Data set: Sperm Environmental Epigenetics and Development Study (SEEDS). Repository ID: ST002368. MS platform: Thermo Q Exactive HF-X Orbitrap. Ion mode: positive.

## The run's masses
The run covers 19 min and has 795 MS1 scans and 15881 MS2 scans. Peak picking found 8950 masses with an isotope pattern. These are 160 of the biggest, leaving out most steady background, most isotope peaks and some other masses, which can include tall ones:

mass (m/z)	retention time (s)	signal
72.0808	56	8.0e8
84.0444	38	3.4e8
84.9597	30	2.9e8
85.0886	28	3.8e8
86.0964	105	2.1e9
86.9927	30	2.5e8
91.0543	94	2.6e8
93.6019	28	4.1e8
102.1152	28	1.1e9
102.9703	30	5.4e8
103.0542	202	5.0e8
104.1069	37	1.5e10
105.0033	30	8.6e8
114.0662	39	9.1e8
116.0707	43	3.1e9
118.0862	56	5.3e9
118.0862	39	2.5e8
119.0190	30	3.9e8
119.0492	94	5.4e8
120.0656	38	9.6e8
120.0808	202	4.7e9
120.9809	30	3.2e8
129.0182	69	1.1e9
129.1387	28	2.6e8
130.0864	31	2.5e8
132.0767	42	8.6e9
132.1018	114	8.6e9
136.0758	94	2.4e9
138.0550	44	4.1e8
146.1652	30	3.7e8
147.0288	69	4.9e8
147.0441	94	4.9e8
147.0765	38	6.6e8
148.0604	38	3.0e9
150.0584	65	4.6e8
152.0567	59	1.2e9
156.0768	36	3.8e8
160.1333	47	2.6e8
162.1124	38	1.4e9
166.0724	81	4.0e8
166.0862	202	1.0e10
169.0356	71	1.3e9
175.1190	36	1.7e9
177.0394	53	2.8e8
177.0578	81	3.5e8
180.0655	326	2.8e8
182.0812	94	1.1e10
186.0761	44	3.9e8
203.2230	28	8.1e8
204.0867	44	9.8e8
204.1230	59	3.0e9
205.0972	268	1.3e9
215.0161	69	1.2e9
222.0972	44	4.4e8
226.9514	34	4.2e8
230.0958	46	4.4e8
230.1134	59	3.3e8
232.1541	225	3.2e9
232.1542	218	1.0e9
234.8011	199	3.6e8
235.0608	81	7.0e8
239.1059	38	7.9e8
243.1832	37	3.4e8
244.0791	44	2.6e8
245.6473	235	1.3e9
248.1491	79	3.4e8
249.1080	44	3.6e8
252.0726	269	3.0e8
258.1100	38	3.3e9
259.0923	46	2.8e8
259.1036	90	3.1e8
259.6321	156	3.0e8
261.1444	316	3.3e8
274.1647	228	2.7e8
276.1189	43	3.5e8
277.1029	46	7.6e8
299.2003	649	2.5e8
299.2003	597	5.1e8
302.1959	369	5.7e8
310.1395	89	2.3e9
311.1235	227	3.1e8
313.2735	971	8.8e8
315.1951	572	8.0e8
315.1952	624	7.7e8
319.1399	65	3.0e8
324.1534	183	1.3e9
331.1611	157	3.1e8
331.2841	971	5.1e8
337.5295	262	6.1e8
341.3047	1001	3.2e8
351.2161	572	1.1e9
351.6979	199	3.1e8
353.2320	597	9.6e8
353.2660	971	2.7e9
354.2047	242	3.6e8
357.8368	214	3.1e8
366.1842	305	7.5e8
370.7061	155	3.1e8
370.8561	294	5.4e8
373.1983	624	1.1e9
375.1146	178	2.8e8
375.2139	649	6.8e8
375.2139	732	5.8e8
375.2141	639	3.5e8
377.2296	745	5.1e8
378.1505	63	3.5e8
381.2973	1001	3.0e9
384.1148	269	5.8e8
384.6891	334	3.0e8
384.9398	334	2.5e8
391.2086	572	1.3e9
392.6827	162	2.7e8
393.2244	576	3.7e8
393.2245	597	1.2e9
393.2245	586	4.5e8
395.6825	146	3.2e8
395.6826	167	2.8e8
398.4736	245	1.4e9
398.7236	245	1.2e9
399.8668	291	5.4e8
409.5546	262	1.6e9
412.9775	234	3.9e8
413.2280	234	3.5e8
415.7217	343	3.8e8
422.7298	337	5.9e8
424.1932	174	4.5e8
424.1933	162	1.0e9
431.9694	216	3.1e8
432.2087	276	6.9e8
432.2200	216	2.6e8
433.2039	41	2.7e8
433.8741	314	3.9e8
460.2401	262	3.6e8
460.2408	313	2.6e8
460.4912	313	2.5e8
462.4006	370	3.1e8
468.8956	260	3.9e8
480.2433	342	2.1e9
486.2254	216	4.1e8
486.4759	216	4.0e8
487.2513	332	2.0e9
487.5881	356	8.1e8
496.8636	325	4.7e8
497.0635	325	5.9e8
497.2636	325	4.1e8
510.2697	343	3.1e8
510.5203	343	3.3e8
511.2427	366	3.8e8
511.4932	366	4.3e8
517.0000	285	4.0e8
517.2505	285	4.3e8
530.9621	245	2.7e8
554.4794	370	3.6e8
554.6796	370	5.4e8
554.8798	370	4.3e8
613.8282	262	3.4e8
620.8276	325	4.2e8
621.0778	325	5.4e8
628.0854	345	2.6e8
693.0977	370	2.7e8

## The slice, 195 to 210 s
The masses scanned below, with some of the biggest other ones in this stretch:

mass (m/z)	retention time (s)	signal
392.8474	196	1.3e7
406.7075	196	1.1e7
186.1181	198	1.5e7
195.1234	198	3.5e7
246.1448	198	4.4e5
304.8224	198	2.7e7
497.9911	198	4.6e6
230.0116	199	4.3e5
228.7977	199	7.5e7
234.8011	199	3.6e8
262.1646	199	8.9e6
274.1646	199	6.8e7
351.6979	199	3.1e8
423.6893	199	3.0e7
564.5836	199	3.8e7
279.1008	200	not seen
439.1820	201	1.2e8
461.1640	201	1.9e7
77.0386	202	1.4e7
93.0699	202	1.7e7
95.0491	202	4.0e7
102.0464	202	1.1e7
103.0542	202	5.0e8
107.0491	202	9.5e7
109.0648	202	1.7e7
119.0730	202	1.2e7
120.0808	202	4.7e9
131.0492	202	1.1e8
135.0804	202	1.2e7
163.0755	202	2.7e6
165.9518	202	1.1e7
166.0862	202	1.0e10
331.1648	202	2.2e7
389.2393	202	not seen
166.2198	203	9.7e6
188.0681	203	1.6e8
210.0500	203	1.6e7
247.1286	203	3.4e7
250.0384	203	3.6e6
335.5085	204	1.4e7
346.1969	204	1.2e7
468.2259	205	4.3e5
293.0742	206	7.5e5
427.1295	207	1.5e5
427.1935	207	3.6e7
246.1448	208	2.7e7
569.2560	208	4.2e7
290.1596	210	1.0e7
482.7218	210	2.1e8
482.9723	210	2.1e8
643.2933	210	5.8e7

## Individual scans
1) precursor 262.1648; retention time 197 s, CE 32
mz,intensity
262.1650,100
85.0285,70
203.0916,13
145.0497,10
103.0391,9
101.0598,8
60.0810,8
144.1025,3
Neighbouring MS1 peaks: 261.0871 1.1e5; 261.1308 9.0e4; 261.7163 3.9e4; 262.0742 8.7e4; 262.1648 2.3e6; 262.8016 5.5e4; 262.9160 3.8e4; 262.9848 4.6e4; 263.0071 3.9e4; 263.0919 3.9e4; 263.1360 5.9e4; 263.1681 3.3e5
Lipid: CAR 5:0;O (C12H23NO5, [M+H]+). Only the carbons, unsaturation and extra oxygens of the chain are known.
Peak formulas, by exact mass: 262.1650 = C12H24NO5+ (precursor) | 203.0916 = C9H15O5+ | 145.0497 = C6H9O4+ | 144.1025 = C7H14NO2+ | 103.0391 = C4H7O3+ | 101.0598 = C5H9O2+ | 85.0285 = C4H5O2+ | 60.0810 = C3H10N+

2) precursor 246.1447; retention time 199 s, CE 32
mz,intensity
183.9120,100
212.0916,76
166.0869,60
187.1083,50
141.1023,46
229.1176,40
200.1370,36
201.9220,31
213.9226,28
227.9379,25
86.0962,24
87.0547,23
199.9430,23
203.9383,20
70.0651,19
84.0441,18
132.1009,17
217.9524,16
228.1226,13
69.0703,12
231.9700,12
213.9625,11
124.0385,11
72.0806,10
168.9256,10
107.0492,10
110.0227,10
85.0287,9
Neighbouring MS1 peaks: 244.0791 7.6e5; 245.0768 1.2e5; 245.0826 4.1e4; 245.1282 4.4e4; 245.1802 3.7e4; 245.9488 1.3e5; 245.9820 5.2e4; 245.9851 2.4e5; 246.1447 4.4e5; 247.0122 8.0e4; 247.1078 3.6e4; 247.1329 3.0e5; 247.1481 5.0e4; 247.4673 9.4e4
Likely formula C10H19N3O4 ([M+H]+, ion C10H20N3O4+).

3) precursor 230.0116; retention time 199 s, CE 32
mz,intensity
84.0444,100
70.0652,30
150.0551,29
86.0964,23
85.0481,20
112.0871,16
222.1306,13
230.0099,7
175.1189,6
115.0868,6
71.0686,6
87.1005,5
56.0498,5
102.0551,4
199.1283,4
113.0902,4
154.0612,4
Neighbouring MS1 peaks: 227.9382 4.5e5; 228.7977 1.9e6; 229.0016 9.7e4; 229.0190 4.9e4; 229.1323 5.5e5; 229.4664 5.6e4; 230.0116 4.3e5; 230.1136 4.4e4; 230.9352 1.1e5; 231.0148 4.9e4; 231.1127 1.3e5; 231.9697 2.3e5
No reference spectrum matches. Candidate ion formulas, none certain: C8H8NO5S+ 0.55. Top candidate: [M+H]+ of C8H7NO5S. If C8H8NO5S+: assigned product ions: 150.0551 C8H8NO2+, 84.0444 C4H6NO+. Mass differences fit SO3 to 150.0551.

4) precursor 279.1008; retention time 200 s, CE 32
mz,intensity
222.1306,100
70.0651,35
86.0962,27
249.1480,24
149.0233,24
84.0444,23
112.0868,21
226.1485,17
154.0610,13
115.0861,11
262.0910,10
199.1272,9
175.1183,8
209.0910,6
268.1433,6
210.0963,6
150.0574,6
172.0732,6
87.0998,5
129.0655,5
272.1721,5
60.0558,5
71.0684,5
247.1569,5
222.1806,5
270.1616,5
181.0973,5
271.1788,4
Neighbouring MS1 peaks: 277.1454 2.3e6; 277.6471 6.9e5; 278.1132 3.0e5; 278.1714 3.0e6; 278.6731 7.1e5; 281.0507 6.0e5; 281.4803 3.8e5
The ion is C10H19N2O5S+. A better scan would help confirm this.

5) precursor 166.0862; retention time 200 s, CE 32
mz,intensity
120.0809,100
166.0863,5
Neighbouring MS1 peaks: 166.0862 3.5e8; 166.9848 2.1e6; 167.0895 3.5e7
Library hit: Phenylalanine; C9H11NO2; [M+H]+; c1cccc(CC(N)C(=O)O)c1.
Peak formulas, by exact mass: 166.0863 = C9H12NO2+ (precursor) | 120.0809 = C8H10N+

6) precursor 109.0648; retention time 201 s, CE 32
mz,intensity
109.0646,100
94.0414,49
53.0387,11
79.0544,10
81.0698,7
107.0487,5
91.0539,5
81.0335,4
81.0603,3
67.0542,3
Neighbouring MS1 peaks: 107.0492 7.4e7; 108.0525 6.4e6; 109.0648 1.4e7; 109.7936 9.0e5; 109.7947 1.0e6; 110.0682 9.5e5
Likely formula C7H8O ([M+H]+, ion C7H9O+). A better scan would help confirm this. Confidence 0.90.
Peak formulas, by exact mass: 109.0646 = C7H9O+ (precursor) | 94.0414 = C6H6O+• | 91.0539 = C7H7+ | 81.0698 = C6H9+ | 81.0335 = C5H5O+ | 79.0544 = C6H7+ | 67.0542 = C5H7+ | 53.0387 = C4H5+
Possible structures for C7H8O [M+H]+ (probability): p-cresol, Cc1ccc(O)cc1 (17%) | O-Cresol, Cc1ccccc1O (9%) | Cc1cccc(O)c1 (5%) | Benzyl alcohol, OCc1ccccc1 (3%) | other (66%)

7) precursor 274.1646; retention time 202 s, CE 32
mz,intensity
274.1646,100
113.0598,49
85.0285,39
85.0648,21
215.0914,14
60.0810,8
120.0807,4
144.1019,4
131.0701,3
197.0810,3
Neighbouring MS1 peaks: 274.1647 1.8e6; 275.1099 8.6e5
[M+H]+ of CAR 6:1;O, C13H23NO5 (rule-based lipid annotation).
Peak formulas, by exact mass: 274.1646 = C13H24NO5+ (precursor) | 215.0914 = C10H15O5+ | 197.0810 = C10H13O4+ | 144.1019 = C7H14NO2+ | 131.0701 = C6H11O3+ | 120.0807 = C8H10N+ | 113.0598 = C6H9O2+ | 85.0648 = C5H9O+ | 85.0285 = C4H5O2+ | 60.0810 = C3H10N+

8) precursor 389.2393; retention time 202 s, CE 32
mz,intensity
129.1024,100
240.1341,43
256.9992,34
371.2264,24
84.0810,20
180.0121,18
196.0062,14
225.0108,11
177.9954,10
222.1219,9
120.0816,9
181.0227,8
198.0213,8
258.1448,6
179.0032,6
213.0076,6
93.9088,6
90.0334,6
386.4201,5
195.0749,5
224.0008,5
Likely formula C17H32N4O6 ([M+H]+, ion C17H33N4O6+). A better scan would help confirm this. Confidence 0.93.
Peak formulas, by exact mass: 258.1448 = C11H20N3O4+ | 240.1341 = C11H18N3O3+ | 129.1024 = C6H13N2O+ | 120.0816 = C8H10N+ | 90.0334 = C6H4N+ | 84.0810 = C5H10N+
Possible structures for C17H32N4O6 [M+H]+ (probability): Glu-Lys-Leu, CC(C)CC(NC(=O)C(CCCCN)NC(=O)C(N)CCC(=O)O)C(=O)O (14%) | Glu-Lys-Ile, CCC(C)C(NC(=O)C(CCCCN)NC(=O)C(N)CCC(=O)O)C(=O)O (5%) | other (81%)

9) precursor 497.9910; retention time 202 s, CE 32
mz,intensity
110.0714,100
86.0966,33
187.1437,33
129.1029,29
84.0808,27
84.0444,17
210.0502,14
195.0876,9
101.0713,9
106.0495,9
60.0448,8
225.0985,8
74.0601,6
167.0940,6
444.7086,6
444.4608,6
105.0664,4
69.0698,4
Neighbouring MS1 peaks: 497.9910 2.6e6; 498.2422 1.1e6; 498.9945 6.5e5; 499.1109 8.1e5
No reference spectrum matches. Formula: undetermined. Low-mass fragments fit 129.1029 C6H13N2O+, 110.0714 C5H8N3+, 106.0495 C3H8NO3+, 101.0713 C4H9N2O+, 86.0966 C5H12N+, 84.0808 C5H10N+, 84.0444 C4H6NO+, 74.0601 C3H8NO+, 60.0448 C2H6NO+. Possible markers: 110.0714 (histidine immonium), 86.0966 (leucine or isoleucine immonium), 84.0808 (lysine or pipecolate immonium).

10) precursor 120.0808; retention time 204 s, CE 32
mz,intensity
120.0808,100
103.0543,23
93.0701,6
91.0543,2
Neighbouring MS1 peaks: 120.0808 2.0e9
Elutes with scan 5, which has this ion among its fragments, so it may be a piece broken off in the ion source. Without that clue: The ion is C8H10N+. May be an in-source fragment. Confidence 1.00.
Peak formulas, by exact mass: 120.0808 = C8H10N+ (precursor) | 103.0543 = C8H7+ | 93.0701 = C7H9+ | 91.0543 = C7H7+

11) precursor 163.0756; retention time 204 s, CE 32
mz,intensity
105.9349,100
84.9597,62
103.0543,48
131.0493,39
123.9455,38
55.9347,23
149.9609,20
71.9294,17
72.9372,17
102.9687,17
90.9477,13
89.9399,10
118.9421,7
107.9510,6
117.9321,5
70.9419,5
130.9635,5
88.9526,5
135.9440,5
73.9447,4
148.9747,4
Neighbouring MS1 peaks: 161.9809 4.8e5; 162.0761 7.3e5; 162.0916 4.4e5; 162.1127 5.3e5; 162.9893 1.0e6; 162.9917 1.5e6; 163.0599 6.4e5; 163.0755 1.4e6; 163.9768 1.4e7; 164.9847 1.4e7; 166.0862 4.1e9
Reads as inorganic or metal-containing ion. Confidence 0.80. The spectrum may be mixed.

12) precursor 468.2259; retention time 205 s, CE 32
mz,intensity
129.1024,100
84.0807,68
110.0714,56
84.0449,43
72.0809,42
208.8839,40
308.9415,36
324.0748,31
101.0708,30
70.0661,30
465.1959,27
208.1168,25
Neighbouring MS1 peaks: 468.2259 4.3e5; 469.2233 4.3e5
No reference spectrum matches. Formula: undetermined. Low-mass fragments fit 129.1024 C6H13N2O+, 110.0714 C5H8N3+, 101.0708 C4H9N2O+, 84.0807 C5H10N+, 84.0449 C4H6NO+, 72.0809 C4H10N+. Possible markers: 110.0714 (histidine immonium), 84.0807 (lysine or pipecolate immonium), 84.0449 (glutamate or glutamine fragment).

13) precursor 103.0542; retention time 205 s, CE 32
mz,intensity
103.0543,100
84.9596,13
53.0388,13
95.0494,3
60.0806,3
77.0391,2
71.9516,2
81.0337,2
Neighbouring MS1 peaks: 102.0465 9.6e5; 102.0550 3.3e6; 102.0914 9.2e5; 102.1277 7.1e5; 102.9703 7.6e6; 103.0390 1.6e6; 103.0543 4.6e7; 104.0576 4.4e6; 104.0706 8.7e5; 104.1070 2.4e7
Tentative composition C8H7+. A better scan would help confirm this.

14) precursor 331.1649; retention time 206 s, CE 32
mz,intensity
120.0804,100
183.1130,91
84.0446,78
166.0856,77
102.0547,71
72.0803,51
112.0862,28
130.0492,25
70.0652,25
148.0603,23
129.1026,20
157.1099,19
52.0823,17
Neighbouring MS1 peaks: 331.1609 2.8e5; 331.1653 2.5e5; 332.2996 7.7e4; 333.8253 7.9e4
Appears at about the same time as scan 5, and together they fit one molecule, C9H11NO2, as [M+H]+ there and [2M+H]+ here. [2M+H]+ of C9H11NO2, probably Phenylalanine, NC(Cc1ccccc1)C(=O)O. Another ion of the same compound would help confirm this. Confidence 0.75. The spectrum may be mixed.
Peak formulas, by exact mass: 183.1130 = C9H15N2O2+ | 166.0856 = C9H12NO2+ | 148.0603 = C5H10NO4+ | 130.0492 = C5H8NO3+ | 129.1026 = C6H13N2O+ | 120.0804 = C8H10N+ phenylalanine immonium | 102.0547 = C4H8NO2+ | 84.0446 = C4H6NO+ | 72.0803 = C4H10N+ | 70.0652 = C4H8N+

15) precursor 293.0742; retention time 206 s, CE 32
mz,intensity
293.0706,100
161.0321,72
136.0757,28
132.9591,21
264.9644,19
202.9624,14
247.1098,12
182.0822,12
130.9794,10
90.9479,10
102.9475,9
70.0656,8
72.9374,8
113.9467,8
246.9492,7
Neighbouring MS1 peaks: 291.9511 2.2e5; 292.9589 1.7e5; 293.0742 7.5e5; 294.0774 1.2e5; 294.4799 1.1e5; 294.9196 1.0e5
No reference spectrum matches. Formula: undetermined. Mass differences fit C5H8O4 to 161.0321. Low-mass fragments fit 136.0757 C8H10NO+, 70.0656 C4H8N+. Possible markers: 136.0757 (tyrosine immonium).

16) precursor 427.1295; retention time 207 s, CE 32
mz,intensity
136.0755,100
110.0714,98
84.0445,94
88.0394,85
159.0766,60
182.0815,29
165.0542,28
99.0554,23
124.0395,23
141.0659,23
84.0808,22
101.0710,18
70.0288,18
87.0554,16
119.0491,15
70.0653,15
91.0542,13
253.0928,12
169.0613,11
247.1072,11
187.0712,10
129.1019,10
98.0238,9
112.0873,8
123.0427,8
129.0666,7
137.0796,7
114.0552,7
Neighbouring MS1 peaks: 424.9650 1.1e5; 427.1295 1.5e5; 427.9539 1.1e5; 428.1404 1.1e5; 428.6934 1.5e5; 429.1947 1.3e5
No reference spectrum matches. Formula: undetermined. Low-mass fragments fit 169.0613 C7H9N2O3+, 159.0766 C6H11N2O3+, 141.0659 C6H9N2O2+, 136.0755 C8H10NO+, 129.1019 C6H13N2O+, 124.0395 C6H6NO2+, 114.0552 C5H8NO2+, 112.0873 C5H10N3+, 110.0714 C5H8N3+, 101.0710 C4H9N2O+, 99.0554 C4H7N2O+, 98.0238 C4H4NO2+, 91.0542 C7H7+, 88.0394 C3H6NO2+, 87.0554 C3H7N2O+, 84.0808 C5H10N+, 84.0445 C4H6NO+, 70.0653 C4H8N+, 70.0288 C3H4NO+. Possible markers: 136.0755 (tyrosine immonium), 110.0714 (histidine immonium), 84.0808 (lysine or pipecolate immonium).

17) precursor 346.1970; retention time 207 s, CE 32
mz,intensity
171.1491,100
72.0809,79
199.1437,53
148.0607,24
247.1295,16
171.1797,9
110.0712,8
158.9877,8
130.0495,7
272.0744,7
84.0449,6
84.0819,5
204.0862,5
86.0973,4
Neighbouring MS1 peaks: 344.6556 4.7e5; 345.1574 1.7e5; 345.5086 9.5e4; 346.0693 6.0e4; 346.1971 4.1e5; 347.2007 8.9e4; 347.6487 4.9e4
[M+H]+ of C15H27N3O6; a weak lead is Val-Val-Glu, CC(C)C(N)C(=O)NC(C(=O)NC(CCC(=O)O)C(=O)O)C(C)C or something close to it. Confidence 0.64.
Peak formulas, by exact mass: 247.1295 = C10H19N2O5+ | 204.0862 = C8H14NO5+ | 199.1437 = C10H19N2O2+ | 171.1491 = C9H19N2O+ | 148.0607 = C5H10NO4+ | 130.0495 = C5H8NO3+ | 110.0712 = C5H8N3+ | 86.0973 = C5H12N+ | 84.0449 = C4H6NO+ | 72.0809 = C4H10N+

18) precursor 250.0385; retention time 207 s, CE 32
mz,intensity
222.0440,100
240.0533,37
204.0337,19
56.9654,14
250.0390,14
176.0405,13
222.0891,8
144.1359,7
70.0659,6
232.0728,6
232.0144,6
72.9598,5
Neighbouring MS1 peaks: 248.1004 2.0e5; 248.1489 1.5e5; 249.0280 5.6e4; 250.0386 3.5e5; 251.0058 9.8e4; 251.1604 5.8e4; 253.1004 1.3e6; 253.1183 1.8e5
Probably not a sample metabolite as such: calcium adduct ion, CaC10H12NO4+. Confidence 0.67.

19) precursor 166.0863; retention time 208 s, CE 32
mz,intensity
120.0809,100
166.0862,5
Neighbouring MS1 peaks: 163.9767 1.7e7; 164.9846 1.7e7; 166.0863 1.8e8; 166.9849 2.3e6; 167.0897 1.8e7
The ion is C9H12NO2+. May be an in-source fragment. Confidence 1.00.
Peak formulas, by exact mass: 166.0862 = C9H12NO2+ (precursor) | 120.0809 = C8H10N+

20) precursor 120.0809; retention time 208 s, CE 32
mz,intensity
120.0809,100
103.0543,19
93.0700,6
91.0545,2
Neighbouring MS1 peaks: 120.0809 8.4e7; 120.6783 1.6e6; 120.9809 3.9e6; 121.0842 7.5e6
Comes out with scan 5, which has this ion among its fragments, so it may be a piece broken off in the ion source. Without that clue: The ion is C8H10N+. May be an in-source fragment. Confidence 1.00.
Peak formulas, by exact mass: 120.0809 = C8H10N+ (precursor) | 103.0543 = C8H7+ | 93.0700 = C7H9+ | 91.0545 = C7H7+

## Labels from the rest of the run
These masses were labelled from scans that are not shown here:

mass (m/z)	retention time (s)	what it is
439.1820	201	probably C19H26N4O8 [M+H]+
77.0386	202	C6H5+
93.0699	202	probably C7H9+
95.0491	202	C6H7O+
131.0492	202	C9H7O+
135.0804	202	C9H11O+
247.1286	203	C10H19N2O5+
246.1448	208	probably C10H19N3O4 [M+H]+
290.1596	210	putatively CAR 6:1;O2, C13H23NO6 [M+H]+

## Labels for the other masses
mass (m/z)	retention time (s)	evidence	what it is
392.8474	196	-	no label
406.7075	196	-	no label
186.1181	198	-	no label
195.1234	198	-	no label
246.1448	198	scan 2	probably C10H19N3O4 [M+H]+
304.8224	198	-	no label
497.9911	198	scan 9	no label
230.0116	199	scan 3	no label
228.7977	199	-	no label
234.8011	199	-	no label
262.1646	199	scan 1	CAR 5:0;O, C12H23NO5 [M+H]+
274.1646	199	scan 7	CAR 6:1;O, C13H23NO5 [M+H]+
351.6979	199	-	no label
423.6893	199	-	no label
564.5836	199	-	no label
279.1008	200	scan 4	probably C10H19N2O5S+ (not in the survey scan, so doubtful)
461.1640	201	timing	probably [M+Na]+ of the molecule that gives 439.1820 (C19H26N4O8)
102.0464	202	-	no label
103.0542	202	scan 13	tentatively C8H7+
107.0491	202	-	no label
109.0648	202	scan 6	probably C7H8O [M+H]+
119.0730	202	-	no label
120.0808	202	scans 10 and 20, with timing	C8H10N+, probably an in-source fragment of the molecule that gives 166.0862 (putatively Phenylalanine)
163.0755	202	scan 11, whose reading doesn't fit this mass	no label
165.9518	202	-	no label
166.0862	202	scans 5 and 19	putatively Phenylalanine, C9H11NO2 [M+H]+
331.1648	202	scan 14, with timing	probably [2M+H]+ of the molecule that gives 166.0862 (putatively Phenylalanine)
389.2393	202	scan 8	probably C17H32N4O6 [M+H]+ (not in the survey scan, so doubtful)
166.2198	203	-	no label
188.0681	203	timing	probably [M+Na]+ of the molecule that gives 166.0862 (putatively Phenylalanine)
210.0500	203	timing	probably [M+2Na-H]+ of the molecule that gives 166.0862 (putatively Phenylalanine)
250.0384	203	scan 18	probably a calcium adduct ion
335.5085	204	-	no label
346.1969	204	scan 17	tentatively Val-Val-Glu or an isomer, C15H27N3O6 [M+H]+
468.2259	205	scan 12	no label
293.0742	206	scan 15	no label
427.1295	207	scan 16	no label
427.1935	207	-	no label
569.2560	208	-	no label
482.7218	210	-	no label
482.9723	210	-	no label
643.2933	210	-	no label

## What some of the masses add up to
- At 201 s, 2 masses probably come from one molecule, C19H26N4O8: 439.1820 [M+H]+ and 461.1640 [M+Na]+.
- At 202 s, 5 masses probably come from one molecule, putatively Phenylalanine (C9H11NO2): 166.0862 [M+H]+, 188.0681 [M+Na]+, 210.0500 [M+2Na-H]+, 331.1648 [2M+H]+ and 120.0808 fragment.